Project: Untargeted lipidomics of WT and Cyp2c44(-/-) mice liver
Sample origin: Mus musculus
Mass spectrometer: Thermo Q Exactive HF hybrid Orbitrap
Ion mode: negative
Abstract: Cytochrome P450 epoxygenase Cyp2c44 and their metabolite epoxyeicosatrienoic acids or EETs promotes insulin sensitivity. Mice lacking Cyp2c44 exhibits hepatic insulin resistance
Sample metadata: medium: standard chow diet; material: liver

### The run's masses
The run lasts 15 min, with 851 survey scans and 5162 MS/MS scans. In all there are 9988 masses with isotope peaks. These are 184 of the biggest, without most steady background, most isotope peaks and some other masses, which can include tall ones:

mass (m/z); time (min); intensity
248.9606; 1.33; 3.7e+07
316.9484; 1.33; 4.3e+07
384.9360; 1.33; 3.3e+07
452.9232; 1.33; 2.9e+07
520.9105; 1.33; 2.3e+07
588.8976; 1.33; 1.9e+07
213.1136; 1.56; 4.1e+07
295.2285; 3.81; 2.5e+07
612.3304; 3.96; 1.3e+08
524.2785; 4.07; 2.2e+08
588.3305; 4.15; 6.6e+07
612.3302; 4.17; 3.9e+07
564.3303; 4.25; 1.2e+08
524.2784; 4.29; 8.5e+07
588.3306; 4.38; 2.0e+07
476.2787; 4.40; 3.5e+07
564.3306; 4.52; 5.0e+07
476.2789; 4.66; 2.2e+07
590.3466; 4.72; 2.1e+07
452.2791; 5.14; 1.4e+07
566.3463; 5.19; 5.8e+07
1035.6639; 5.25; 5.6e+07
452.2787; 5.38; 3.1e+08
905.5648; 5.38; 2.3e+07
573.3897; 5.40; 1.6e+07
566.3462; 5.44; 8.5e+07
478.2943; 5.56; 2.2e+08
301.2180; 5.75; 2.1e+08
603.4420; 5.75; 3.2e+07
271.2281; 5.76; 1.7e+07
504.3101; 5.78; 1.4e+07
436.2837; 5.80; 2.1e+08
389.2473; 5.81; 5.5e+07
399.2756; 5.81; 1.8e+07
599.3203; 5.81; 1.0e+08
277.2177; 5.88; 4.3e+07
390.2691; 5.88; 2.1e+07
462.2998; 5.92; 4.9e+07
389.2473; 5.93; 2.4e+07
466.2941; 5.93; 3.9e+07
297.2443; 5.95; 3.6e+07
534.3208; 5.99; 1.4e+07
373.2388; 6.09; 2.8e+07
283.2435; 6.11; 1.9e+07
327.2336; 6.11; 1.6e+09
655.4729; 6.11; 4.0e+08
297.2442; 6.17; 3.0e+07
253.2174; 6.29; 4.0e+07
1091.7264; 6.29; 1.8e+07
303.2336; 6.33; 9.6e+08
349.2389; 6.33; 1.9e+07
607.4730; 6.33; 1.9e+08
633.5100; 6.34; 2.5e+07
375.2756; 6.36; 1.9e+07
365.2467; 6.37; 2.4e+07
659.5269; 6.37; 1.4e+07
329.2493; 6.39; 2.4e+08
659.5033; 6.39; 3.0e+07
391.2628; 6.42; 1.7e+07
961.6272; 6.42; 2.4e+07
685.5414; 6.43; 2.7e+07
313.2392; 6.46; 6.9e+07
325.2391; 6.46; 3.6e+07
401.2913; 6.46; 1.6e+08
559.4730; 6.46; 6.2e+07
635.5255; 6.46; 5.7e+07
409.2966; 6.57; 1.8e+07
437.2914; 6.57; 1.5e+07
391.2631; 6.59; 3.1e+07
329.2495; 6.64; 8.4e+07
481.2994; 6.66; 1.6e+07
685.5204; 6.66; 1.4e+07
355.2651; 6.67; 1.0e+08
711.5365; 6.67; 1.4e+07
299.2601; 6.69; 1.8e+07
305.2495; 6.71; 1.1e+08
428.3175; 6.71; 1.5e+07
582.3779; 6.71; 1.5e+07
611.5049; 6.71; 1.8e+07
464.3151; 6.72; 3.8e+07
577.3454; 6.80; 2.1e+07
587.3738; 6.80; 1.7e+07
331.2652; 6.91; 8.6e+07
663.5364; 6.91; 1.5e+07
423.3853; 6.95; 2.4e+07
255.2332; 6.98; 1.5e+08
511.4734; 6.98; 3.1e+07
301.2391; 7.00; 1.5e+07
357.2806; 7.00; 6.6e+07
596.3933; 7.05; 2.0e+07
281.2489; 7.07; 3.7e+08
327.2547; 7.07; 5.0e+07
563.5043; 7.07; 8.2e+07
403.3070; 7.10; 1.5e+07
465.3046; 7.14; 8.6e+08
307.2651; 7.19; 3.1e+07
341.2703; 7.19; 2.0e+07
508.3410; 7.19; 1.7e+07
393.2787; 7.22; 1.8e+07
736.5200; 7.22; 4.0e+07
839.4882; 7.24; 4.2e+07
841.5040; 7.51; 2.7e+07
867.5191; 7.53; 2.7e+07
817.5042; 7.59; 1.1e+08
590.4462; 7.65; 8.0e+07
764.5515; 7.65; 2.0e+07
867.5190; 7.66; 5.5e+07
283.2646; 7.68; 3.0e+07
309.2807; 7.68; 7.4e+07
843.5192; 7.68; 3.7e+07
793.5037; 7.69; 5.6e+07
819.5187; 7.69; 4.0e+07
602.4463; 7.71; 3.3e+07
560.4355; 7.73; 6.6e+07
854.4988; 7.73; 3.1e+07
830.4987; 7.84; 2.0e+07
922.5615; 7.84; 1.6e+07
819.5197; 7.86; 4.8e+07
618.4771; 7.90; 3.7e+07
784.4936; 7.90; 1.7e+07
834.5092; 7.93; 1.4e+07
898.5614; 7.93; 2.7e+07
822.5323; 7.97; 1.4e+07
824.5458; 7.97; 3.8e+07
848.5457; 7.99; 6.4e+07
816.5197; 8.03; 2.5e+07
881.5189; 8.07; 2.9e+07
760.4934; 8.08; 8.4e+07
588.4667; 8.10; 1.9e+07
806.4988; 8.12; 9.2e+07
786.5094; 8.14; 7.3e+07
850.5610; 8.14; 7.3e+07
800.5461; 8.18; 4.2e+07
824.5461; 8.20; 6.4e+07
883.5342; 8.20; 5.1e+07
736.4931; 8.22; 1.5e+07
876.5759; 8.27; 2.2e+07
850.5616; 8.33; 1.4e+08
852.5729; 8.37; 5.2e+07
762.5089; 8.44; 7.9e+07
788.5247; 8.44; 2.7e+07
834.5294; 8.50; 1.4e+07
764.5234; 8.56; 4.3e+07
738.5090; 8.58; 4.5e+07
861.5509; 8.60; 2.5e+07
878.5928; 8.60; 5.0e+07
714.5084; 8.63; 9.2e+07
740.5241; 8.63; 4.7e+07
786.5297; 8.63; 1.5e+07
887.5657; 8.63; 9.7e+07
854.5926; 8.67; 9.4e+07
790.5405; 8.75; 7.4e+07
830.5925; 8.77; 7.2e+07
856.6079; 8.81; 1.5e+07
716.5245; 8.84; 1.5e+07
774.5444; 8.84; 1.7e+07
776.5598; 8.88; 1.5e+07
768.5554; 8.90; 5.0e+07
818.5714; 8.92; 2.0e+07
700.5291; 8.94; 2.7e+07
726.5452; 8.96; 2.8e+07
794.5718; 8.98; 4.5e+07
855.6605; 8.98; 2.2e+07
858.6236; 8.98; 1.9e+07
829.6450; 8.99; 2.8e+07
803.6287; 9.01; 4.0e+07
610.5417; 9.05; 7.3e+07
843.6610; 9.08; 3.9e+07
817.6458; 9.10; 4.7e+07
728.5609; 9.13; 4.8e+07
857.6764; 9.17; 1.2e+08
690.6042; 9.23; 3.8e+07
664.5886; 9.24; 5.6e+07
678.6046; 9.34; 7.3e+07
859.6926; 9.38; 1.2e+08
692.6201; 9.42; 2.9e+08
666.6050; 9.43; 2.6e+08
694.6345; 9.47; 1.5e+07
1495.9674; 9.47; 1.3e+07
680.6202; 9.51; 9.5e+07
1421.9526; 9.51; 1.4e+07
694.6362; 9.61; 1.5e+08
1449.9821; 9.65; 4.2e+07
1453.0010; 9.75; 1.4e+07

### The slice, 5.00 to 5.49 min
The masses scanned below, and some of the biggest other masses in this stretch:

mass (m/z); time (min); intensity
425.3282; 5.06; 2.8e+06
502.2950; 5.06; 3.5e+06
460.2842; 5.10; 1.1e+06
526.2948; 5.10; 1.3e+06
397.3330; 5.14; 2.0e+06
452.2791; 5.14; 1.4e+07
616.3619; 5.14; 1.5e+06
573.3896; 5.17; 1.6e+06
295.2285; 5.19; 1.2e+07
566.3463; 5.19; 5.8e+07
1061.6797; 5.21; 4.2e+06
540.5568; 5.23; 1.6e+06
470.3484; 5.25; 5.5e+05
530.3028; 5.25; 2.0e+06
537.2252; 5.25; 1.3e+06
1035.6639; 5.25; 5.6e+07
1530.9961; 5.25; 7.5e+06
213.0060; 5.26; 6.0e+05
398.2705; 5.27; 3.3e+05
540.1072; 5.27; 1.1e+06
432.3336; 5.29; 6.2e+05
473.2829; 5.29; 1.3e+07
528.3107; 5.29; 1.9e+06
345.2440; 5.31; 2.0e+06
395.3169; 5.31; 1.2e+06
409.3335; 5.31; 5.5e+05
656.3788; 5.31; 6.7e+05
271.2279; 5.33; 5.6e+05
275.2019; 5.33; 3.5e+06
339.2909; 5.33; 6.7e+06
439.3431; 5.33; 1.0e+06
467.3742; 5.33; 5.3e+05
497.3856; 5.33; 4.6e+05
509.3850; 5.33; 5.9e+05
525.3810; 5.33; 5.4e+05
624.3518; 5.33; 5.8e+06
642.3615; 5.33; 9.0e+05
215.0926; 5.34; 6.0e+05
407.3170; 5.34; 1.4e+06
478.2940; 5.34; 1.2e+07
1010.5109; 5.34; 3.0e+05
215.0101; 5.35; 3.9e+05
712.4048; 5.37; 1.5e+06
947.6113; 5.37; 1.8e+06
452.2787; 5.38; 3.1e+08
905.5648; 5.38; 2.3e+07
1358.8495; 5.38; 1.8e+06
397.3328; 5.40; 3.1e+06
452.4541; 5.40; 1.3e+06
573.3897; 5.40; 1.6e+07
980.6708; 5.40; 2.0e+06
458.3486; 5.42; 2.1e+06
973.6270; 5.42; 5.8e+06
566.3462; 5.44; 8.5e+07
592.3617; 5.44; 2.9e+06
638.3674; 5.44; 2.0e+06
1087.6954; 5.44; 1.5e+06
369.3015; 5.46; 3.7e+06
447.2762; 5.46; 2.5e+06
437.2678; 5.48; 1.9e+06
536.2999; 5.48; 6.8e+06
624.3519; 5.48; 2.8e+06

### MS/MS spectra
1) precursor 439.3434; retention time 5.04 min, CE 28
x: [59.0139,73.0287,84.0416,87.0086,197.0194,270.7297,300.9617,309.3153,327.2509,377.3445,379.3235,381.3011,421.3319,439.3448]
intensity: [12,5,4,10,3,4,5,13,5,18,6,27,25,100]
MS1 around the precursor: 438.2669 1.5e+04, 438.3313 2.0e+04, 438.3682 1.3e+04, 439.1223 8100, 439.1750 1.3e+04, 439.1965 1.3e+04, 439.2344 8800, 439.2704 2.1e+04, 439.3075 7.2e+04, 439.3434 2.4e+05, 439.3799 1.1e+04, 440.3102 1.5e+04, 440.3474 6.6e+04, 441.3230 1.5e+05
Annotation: The ion is C26H47O5-. (p = 0.97).
Assigned peaks:
- 59.0139 = C2H3O2-
- 73.0287 = C3H5O2-
- 87.0086 = C3H3O3-
- 377.3445 = C25H45O2- (loss of CH2O3)
- 379.3235 = C24H43O3- (loss of C2H4O2)
- 381.3011 = C23H41O4- (loss of C3H6O)
- 421.3319 = C26H45O4- (loss of H2O)
- 439.3448 = C26H47O5- (precursor)

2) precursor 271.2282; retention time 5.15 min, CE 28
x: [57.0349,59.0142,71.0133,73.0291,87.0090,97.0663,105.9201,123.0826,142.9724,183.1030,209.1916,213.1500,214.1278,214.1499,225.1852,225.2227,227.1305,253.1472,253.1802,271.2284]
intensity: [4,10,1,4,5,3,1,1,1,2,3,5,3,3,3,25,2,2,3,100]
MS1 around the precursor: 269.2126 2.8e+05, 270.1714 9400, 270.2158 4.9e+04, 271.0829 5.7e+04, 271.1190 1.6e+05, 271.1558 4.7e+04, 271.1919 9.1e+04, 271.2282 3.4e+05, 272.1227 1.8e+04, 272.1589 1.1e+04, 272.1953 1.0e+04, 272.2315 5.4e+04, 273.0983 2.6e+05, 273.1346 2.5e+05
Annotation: The ion is C16H31O3-. (p = 0.96).
Assigned peaks:
- 57.0349 = C3H5O-
- 59.0142 = C2H3O2-
- 71.0133 = C3H3O2-
- 73.0291 = C3H5O2- (loss of C13H26O)
- 87.0090 = C3H3O3- (loss of C13H28)
- 97.0663 = C6H9O- (loss of C10H22O2)
- 123.0826 = C8H11O-
- 209.1916 = C14H25O- (loss of C2H6O2)
- 213.1500 = C12H21O3- (loss of C4H10)
- 225.2227 = C15H29O- (loss of CH2O2)
- 271.2284 = C16H31O3- (precursor)

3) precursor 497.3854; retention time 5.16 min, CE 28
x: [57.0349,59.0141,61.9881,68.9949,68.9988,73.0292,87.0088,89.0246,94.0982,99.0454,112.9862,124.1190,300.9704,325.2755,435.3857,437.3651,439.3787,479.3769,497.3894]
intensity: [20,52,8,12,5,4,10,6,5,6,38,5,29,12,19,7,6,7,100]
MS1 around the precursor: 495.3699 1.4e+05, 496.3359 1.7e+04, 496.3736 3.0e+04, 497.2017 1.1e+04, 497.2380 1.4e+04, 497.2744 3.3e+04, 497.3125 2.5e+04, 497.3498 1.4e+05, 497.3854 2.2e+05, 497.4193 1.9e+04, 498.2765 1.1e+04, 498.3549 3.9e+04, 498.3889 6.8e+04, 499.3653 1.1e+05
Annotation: By mass alone: 99.0454 C5H7O2-, 89.0246 C3H5O3-, 87.0088 C3H3O3-, 73.0292 C3H5O2-, 59.0141 C2H3O2-, 57.0349 C3H5O-. The spectrum may be mixed.

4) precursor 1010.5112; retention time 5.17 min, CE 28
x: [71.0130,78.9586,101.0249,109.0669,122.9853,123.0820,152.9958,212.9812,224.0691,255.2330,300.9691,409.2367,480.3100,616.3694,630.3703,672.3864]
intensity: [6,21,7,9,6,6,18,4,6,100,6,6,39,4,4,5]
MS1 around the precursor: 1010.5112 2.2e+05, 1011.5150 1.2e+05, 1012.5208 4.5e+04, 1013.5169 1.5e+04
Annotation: By mass alone: 123.0820 C8H11O-, 101.0249 C4H5O3-.

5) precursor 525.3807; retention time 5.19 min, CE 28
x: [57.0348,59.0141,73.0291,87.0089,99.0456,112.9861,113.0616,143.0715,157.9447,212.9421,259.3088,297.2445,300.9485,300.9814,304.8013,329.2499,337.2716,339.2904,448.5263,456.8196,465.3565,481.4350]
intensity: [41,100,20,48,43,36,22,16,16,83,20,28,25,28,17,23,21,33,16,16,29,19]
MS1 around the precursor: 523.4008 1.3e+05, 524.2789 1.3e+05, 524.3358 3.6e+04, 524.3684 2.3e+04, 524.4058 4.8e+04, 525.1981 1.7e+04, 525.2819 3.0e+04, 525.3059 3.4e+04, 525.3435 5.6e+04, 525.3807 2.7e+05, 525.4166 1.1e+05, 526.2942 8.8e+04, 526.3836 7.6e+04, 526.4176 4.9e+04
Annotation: Best ion formula, uncertain: C30H53O7-.

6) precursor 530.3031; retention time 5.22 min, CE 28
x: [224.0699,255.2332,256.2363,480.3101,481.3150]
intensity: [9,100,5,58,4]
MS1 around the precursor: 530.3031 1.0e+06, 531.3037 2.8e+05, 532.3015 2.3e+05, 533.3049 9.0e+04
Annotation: Likely the lipid LPC 16:0 (C24H50NO7P, [M+Cl]-). (p = 0.85).
Assigned peaks:
- 255.2332 = C16H31O2-

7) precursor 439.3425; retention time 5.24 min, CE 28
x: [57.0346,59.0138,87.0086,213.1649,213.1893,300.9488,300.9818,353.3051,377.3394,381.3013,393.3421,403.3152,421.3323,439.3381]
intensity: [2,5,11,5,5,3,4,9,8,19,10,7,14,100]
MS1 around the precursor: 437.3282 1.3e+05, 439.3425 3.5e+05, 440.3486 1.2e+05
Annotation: Neutral losses: H2O to 421.3323. Tentative formulas, best first: C26H47O5- 0.95. If C26H47O5-: assigned ions: 421.3323 C26H45O4-, 381.3013 C23H41O4-, 353.3051 C22H41O3-, 213.1649 C16H21-, 87.0086 C3H3O3-, 59.0138 C2H3O2-, 57.0346 C3H5O-.

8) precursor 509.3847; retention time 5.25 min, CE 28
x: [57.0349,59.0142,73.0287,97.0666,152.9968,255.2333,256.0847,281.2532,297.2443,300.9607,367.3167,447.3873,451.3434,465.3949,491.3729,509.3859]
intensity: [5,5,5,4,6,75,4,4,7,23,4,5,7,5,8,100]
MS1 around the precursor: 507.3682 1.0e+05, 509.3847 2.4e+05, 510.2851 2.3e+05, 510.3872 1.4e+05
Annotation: Best ion formula, uncertain: C30H53O6-. A better scan would help confirm this. (p = 0.84).
Assigned peaks:
- 57.0349 = C3H5O-
- 59.0142 = C2H3O2-
- 73.0287 = C3H5O2-
- 97.0666 = C6H9O-
- 255.2333 = C16H31O2-
- 297.2443 = C18H33O3-
- 451.3434 = C27H47O5- (loss of C3H6O)
- 465.3949 = C29H53O4- (loss of CO2)
- 491.3729 = C30H51O5- (loss of H2O)
- 509.3859 = C30H53O6- (precursor)

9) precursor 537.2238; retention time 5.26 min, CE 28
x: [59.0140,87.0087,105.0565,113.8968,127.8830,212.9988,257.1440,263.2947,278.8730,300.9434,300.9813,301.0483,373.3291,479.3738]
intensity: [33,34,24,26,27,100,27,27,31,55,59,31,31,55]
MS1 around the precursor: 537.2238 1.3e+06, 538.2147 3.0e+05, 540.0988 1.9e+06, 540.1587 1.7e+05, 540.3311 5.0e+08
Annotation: By mass alone: 105.0565 C4H9O3-, 87.0087 C3H3O3-, 59.0140 C2H3O2-.

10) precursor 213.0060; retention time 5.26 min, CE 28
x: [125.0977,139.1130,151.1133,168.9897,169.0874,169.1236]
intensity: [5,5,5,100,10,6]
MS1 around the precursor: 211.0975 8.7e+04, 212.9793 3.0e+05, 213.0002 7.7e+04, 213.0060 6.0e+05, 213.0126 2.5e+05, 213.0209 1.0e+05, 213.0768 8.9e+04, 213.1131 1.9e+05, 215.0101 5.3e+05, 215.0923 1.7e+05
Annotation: Unknown. The spectrum may be mixed.

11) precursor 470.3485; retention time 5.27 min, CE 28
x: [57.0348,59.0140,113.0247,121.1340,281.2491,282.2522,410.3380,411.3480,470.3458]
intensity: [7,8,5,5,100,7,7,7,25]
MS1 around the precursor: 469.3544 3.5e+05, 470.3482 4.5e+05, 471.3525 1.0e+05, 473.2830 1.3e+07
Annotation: Best ion formula, uncertain: C26H48NO6-. This ion alone may not settle the call. (p = 0.70).
Assigned peaks:
- 57.0348 = C3H5O-
- 59.0140 = C2H3O2-
- 113.0247 = C5H5O3-
- 281.2491 = C18H33O2- (loss of C8H15NO4)
- 411.3480 = C25H47O4- (loss of CHNO2)
- 470.3458 = C26H48NO6- (precursor)

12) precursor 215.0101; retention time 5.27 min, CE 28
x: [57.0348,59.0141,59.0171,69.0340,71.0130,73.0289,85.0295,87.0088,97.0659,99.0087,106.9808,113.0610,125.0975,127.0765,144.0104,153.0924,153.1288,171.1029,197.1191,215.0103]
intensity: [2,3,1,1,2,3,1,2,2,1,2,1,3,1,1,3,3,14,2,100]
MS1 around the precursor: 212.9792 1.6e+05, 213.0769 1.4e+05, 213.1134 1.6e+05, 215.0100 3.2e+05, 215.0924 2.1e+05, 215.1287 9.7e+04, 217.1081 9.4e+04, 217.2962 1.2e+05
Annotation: Best ion formula, uncertain: C10H3N2O4-. This spectrum alone may not be enough to confirm it.

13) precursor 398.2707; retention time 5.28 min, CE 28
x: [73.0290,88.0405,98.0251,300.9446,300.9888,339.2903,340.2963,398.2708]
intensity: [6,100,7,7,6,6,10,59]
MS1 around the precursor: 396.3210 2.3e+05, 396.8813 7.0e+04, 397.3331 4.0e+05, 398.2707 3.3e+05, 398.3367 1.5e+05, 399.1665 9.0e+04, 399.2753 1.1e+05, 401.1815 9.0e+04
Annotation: Tentative formulas, best first: C25H36NO3- 0.83. If right, neutral C25H37NO3, [M-H]-. If C25H36NO3-: assigned ions: 98.0251 C4H4NO2-, 88.0405 C3H6NO2-, 73.0290 C3H5O2-.

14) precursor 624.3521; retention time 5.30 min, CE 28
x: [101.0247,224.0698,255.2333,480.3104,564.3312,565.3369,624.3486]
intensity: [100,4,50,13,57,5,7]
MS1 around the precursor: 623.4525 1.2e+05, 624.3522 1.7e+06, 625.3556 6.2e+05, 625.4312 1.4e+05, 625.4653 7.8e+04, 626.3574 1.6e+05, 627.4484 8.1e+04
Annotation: Tentatively the lipid PC 20:1;O (C28H54NO9P, [M+HCOO]-). (p = 0.61).
Assigned peaks:
- 101.0247 = C4H5O3-
- 224.0698 = C7H15NO5P-
- 255.2333 = C16H31O2-
- 480.3104 = C23H47NO7P- (loss of C6H8O4)
- 564.3312 = C27H51NO9P- (loss of C2H4O2)
- 624.3486 = C29H55NO11P- (precursor)

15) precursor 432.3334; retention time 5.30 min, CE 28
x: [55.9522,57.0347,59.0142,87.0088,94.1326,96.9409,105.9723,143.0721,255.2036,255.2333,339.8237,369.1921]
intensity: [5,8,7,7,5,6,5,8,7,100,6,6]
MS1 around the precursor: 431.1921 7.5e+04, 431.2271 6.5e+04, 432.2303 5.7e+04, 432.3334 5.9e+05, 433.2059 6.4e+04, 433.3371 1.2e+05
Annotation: Best ion formula, uncertain: C23H46NO6-. (p = 0.79).
Ranked candidates for C22H45NO4 [M+HCOO]-:
- N-[2-[2-(2-hydroxyethoxy)ethoxy]ethyl]hexadecanamide, CCCCCCCCCCCCCCCC(=O)NCCOCCOCCO, p=11%
- other, p=89%
Assigned peaks:
- 57.0347 = C3H5O-
- 59.0142 = C2H3O2-
- 87.0088 = C3H3O3-
- 143.0721 = C7H11O3-
- 255.2333 = C16H31O2- (loss of C7H15NO4)

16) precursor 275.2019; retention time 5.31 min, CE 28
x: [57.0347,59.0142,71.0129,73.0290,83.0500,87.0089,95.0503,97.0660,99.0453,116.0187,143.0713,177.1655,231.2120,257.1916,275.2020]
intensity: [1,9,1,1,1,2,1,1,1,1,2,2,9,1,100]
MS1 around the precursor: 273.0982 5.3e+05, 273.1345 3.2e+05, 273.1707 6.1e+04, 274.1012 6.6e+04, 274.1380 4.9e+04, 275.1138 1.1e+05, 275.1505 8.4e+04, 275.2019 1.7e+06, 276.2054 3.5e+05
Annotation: Tentatively the lipid FA 18:4 (C18H28O2, [M-H]-). (p = 0.53).
Assigned peaks:
- 57.0347 = C3H5O-
- 59.0142 = C2H3O2-
- 73.0290 = C3H5O2-
- 83.0500 = C5H7O- (loss of C13H20O)
- 95.0503 = C6H7O- (loss of C12H20O)
- 97.0660 = C6H9O- (loss of C12H18O)
- 99.0453 = C5H7O2- (loss of C13H20)
- 177.1655 = C13H21- (loss of C5H6O2)
- 231.2120 = C17H27- (loss of CO2)
- 257.1916 = C18H25O- (loss of H2O)
- 275.2020 = C18H27O2- (precursor)

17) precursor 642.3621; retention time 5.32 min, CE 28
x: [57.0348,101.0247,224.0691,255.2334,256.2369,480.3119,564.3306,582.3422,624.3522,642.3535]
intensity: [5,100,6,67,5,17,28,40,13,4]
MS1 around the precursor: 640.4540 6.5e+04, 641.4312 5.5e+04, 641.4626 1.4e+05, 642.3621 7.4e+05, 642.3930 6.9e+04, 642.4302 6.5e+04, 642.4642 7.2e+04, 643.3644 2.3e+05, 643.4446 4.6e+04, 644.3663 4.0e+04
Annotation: Tentatively the lipid PC 20:0;O2 (C28H56NO10P, [M+HCOO]-). (p = 0.69).
Assigned peaks:
- 57.0348 = C3H5O-
- 101.0247 = C4H5O3-
- 224.0691 = C7H15NO5P-
- 255.2334 = C16H31O2-
- 480.3119 = C23H47NO7P- (loss of C6H10O5)
- 564.3306 = C27H51NO9P- (loss of C2H6O3)
- 582.3422 = C27H53NO10P- (loss of C2H4O2)
- 624.3522 = C29H55NO11P- (loss of H2O)

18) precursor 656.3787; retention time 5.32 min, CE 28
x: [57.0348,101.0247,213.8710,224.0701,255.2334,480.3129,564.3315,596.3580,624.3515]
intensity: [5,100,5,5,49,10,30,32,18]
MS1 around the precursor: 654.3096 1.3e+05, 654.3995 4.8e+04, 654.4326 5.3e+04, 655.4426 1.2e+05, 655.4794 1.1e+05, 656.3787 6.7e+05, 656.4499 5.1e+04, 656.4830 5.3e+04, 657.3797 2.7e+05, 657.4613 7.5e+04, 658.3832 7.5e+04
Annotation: Tentatively the lipid PC 21:0;O2 (C29H58NO10P, [M+HCOO]-). (p = 0.61).
Assigned peaks:
- 57.0348 = C3H5O-
- 101.0247 = C4H5O3-
- 224.0701 = C7H15NO5P-
- 255.2334 = C16H31O2-
- 564.3315 = C27H51NO9P- (loss of C3H8O3)
- 596.3580 = C28H55NO10P- (loss of C2H4O2)
- 624.3515 = C29H55NO11P- (loss of CH4O)

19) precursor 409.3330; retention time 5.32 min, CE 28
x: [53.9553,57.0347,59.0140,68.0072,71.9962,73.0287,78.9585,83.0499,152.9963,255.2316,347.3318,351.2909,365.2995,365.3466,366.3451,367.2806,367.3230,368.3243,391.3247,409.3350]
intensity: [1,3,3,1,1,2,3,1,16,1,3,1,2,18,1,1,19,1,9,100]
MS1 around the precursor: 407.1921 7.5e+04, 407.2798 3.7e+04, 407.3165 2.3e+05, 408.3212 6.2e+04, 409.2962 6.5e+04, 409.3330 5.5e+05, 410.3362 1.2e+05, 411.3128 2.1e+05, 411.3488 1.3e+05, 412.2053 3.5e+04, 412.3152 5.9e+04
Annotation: Ion C25H45O4-, likely [M-H]- of C25H46O4; structure open.

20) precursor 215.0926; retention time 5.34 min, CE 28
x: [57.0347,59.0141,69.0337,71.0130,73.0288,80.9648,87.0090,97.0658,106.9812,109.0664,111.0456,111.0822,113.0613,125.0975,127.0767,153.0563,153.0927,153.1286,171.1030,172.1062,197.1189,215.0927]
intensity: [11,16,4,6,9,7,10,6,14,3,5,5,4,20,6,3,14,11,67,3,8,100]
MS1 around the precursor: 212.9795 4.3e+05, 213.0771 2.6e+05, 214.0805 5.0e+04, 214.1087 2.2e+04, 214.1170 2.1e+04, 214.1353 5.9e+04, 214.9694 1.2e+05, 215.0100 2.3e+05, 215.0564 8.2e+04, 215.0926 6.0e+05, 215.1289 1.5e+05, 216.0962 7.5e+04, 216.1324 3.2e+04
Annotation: Best ion formula, uncertain: C10H15O5-. (p = 0.84) The spectrum may be mixed.
Assigned peaks:
- 57.0347 = C3H5O- (loss of C7H10O4)
- 59.0141 = C2H3O2- (loss of C8H12O3)
- 71.0130 = C3H3O2- (loss of C7H12O3)
- 73.0288 = C3H5O2- (loss of C7H10O3)
- 87.0090 = C3H3O3- (loss of C7H12O2)
- 97.0658 = C6H9O- (loss of C4H6O4)
- 109.0664 = C7H9O- (loss of C3H6O4)
- 111.0456 = C6H7O2- (loss of C4H8O3)
- 111.0822 = C7H11O- (loss of C3H4O4)
- 113.0613 = C6H9O2- (loss of C4H6O3)
- 125.0975 = C8H13O- (loss of C2H2O4)
- 127.0767 = C7H11O2- (loss of C3H4O3)
- 153.0563 = C8H9O3- (loss of C2H6O2)
- 153.0927 = C9H13O2- (loss of CH2O3)
- 171.1030 = C9H15O3- (loss of CO2)
- 215.0927 = C10H15O5- (precursor)

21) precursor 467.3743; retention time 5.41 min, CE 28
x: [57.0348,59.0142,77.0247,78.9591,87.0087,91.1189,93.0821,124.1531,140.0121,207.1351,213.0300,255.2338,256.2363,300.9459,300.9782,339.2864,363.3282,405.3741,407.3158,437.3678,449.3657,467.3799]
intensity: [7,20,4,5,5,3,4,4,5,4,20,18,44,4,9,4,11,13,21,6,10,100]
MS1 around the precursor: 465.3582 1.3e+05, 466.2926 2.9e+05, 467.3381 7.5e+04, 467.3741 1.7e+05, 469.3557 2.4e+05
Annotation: By mass alone: 87.0087 C3H3O3-, 77.0247 C2H5O3-, 59.0142 C2H3O2-, 57.0348 C3H5O-.

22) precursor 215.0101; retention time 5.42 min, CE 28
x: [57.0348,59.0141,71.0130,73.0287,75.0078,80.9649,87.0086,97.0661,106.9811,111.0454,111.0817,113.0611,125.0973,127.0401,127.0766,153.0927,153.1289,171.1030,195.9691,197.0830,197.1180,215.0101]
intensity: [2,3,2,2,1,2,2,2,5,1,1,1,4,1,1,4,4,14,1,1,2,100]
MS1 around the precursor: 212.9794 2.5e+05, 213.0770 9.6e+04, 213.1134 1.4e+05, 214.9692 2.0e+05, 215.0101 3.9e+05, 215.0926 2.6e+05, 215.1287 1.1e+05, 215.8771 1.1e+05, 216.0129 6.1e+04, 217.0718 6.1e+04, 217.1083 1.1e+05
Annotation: By mass alone: 127.0401 C6H7O3-, 111.0454 C6H7O2-, 87.0086 C3H3O3-, 59.0141 C2H3O2-, 57.0348 C3H5O-. The spectrum may be mixed.

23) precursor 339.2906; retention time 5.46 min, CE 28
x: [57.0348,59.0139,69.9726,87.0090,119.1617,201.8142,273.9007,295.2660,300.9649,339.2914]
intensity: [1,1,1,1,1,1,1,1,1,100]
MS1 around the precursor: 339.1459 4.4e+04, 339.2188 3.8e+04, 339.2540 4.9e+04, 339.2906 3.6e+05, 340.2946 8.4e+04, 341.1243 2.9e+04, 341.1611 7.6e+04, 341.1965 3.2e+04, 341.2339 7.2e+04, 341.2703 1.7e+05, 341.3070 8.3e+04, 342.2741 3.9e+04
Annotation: The ion is C21H39O3-. (p = 0.97).
Ranked candidates for C21H40O3 [M-H]-:
- 3,3-dihydroxyhenicos-12-en-2-one, CCCCCCCCC=CCCCCCCCCC(O)(O)C(C)=O, p=12%
- other, p=88%
Assigned peaks:
- 57.0348 = C3H5O-
- 59.0139 = C2H3O2-
- 87.0090 = C3H3O3-
- 295.2660 = C19H35O2- (loss of C2H4O)
- 339.2914 = C21H39O3- (precursor)

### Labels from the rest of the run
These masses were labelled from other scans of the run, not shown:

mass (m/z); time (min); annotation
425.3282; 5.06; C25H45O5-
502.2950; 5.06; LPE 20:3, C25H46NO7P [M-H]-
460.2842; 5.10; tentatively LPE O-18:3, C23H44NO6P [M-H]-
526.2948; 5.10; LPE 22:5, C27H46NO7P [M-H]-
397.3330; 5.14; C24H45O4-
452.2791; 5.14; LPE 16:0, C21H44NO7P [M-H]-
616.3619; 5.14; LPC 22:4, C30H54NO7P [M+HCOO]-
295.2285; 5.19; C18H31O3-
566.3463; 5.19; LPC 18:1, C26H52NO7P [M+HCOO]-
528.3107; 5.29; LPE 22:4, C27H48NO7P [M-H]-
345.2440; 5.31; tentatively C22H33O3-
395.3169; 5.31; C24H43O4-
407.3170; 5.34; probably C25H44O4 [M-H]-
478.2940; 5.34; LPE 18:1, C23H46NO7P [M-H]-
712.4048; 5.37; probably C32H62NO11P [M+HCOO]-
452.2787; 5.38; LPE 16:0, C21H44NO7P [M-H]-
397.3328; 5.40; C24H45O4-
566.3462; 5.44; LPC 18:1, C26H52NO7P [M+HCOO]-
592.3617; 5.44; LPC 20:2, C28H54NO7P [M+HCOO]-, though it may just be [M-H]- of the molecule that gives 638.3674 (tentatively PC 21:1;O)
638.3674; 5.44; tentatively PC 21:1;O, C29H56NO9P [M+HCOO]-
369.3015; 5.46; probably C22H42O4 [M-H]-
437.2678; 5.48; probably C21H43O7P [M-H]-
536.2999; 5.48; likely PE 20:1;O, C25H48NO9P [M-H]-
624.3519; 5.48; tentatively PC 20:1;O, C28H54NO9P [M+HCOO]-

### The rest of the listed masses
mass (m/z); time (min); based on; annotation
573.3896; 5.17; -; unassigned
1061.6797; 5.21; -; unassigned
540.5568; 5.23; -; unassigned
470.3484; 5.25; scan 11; tentatively C26H48NO6-
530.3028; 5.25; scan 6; likely LPC 16:0, C24H50NO7P [M+Cl]-
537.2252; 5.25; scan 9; unassigned
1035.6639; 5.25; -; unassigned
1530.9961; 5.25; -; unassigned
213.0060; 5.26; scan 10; unassigned
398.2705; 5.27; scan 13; unassigned
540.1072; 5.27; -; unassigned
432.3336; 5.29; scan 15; tentatively C23H46NO6-
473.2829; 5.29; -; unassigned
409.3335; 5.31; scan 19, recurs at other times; probably C25H46O4 [M-H]- (perhaps background, or a peak's tail)
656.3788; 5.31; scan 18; tentatively PC 21:0;O2, C29H58NO10P [M+HCOO]-
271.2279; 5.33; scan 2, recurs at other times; C16H31O3- (perhaps background, or a peak's tail)
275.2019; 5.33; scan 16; tentatively FA 18:4, C18H28O2 [M-H]-
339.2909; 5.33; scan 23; C21H39O3-
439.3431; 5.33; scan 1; C26H47O5-
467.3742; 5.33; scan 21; unassigned
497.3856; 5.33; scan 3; unassigned
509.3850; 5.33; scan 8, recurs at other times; tentatively C30H53O6- (perhaps background, or a peak's tail)
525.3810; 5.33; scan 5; tentatively C30H53O7-
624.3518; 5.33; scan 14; tentatively PC 20:1;O, C28H54NO9P [M+HCOO]-
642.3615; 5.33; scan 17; tentatively PC 20:0;O2, C28H56NO10P [M+HCOO]-
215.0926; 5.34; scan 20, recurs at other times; tentatively C10H15O5- (the spectrum may be mixed) (perhaps background, or a peak's tail)
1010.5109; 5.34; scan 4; unassigned
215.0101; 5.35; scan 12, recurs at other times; tentatively C10H3N2O4- (perhaps background, or a peak's tail)
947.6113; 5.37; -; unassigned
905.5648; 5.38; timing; probably [2M-H]- of the molecule that gives 452.2787 (LPE 16:0)
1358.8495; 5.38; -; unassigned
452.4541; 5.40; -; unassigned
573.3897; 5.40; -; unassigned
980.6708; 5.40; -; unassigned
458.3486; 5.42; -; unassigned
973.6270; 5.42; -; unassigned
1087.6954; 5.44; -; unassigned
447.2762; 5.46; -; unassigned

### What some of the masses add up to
- At 5.38 min, 2 masses probably come from one molecule, LPE 16:0 (C21H44NO7P): 452.2787 [M-H]- and 905.5648 [2M-H]-.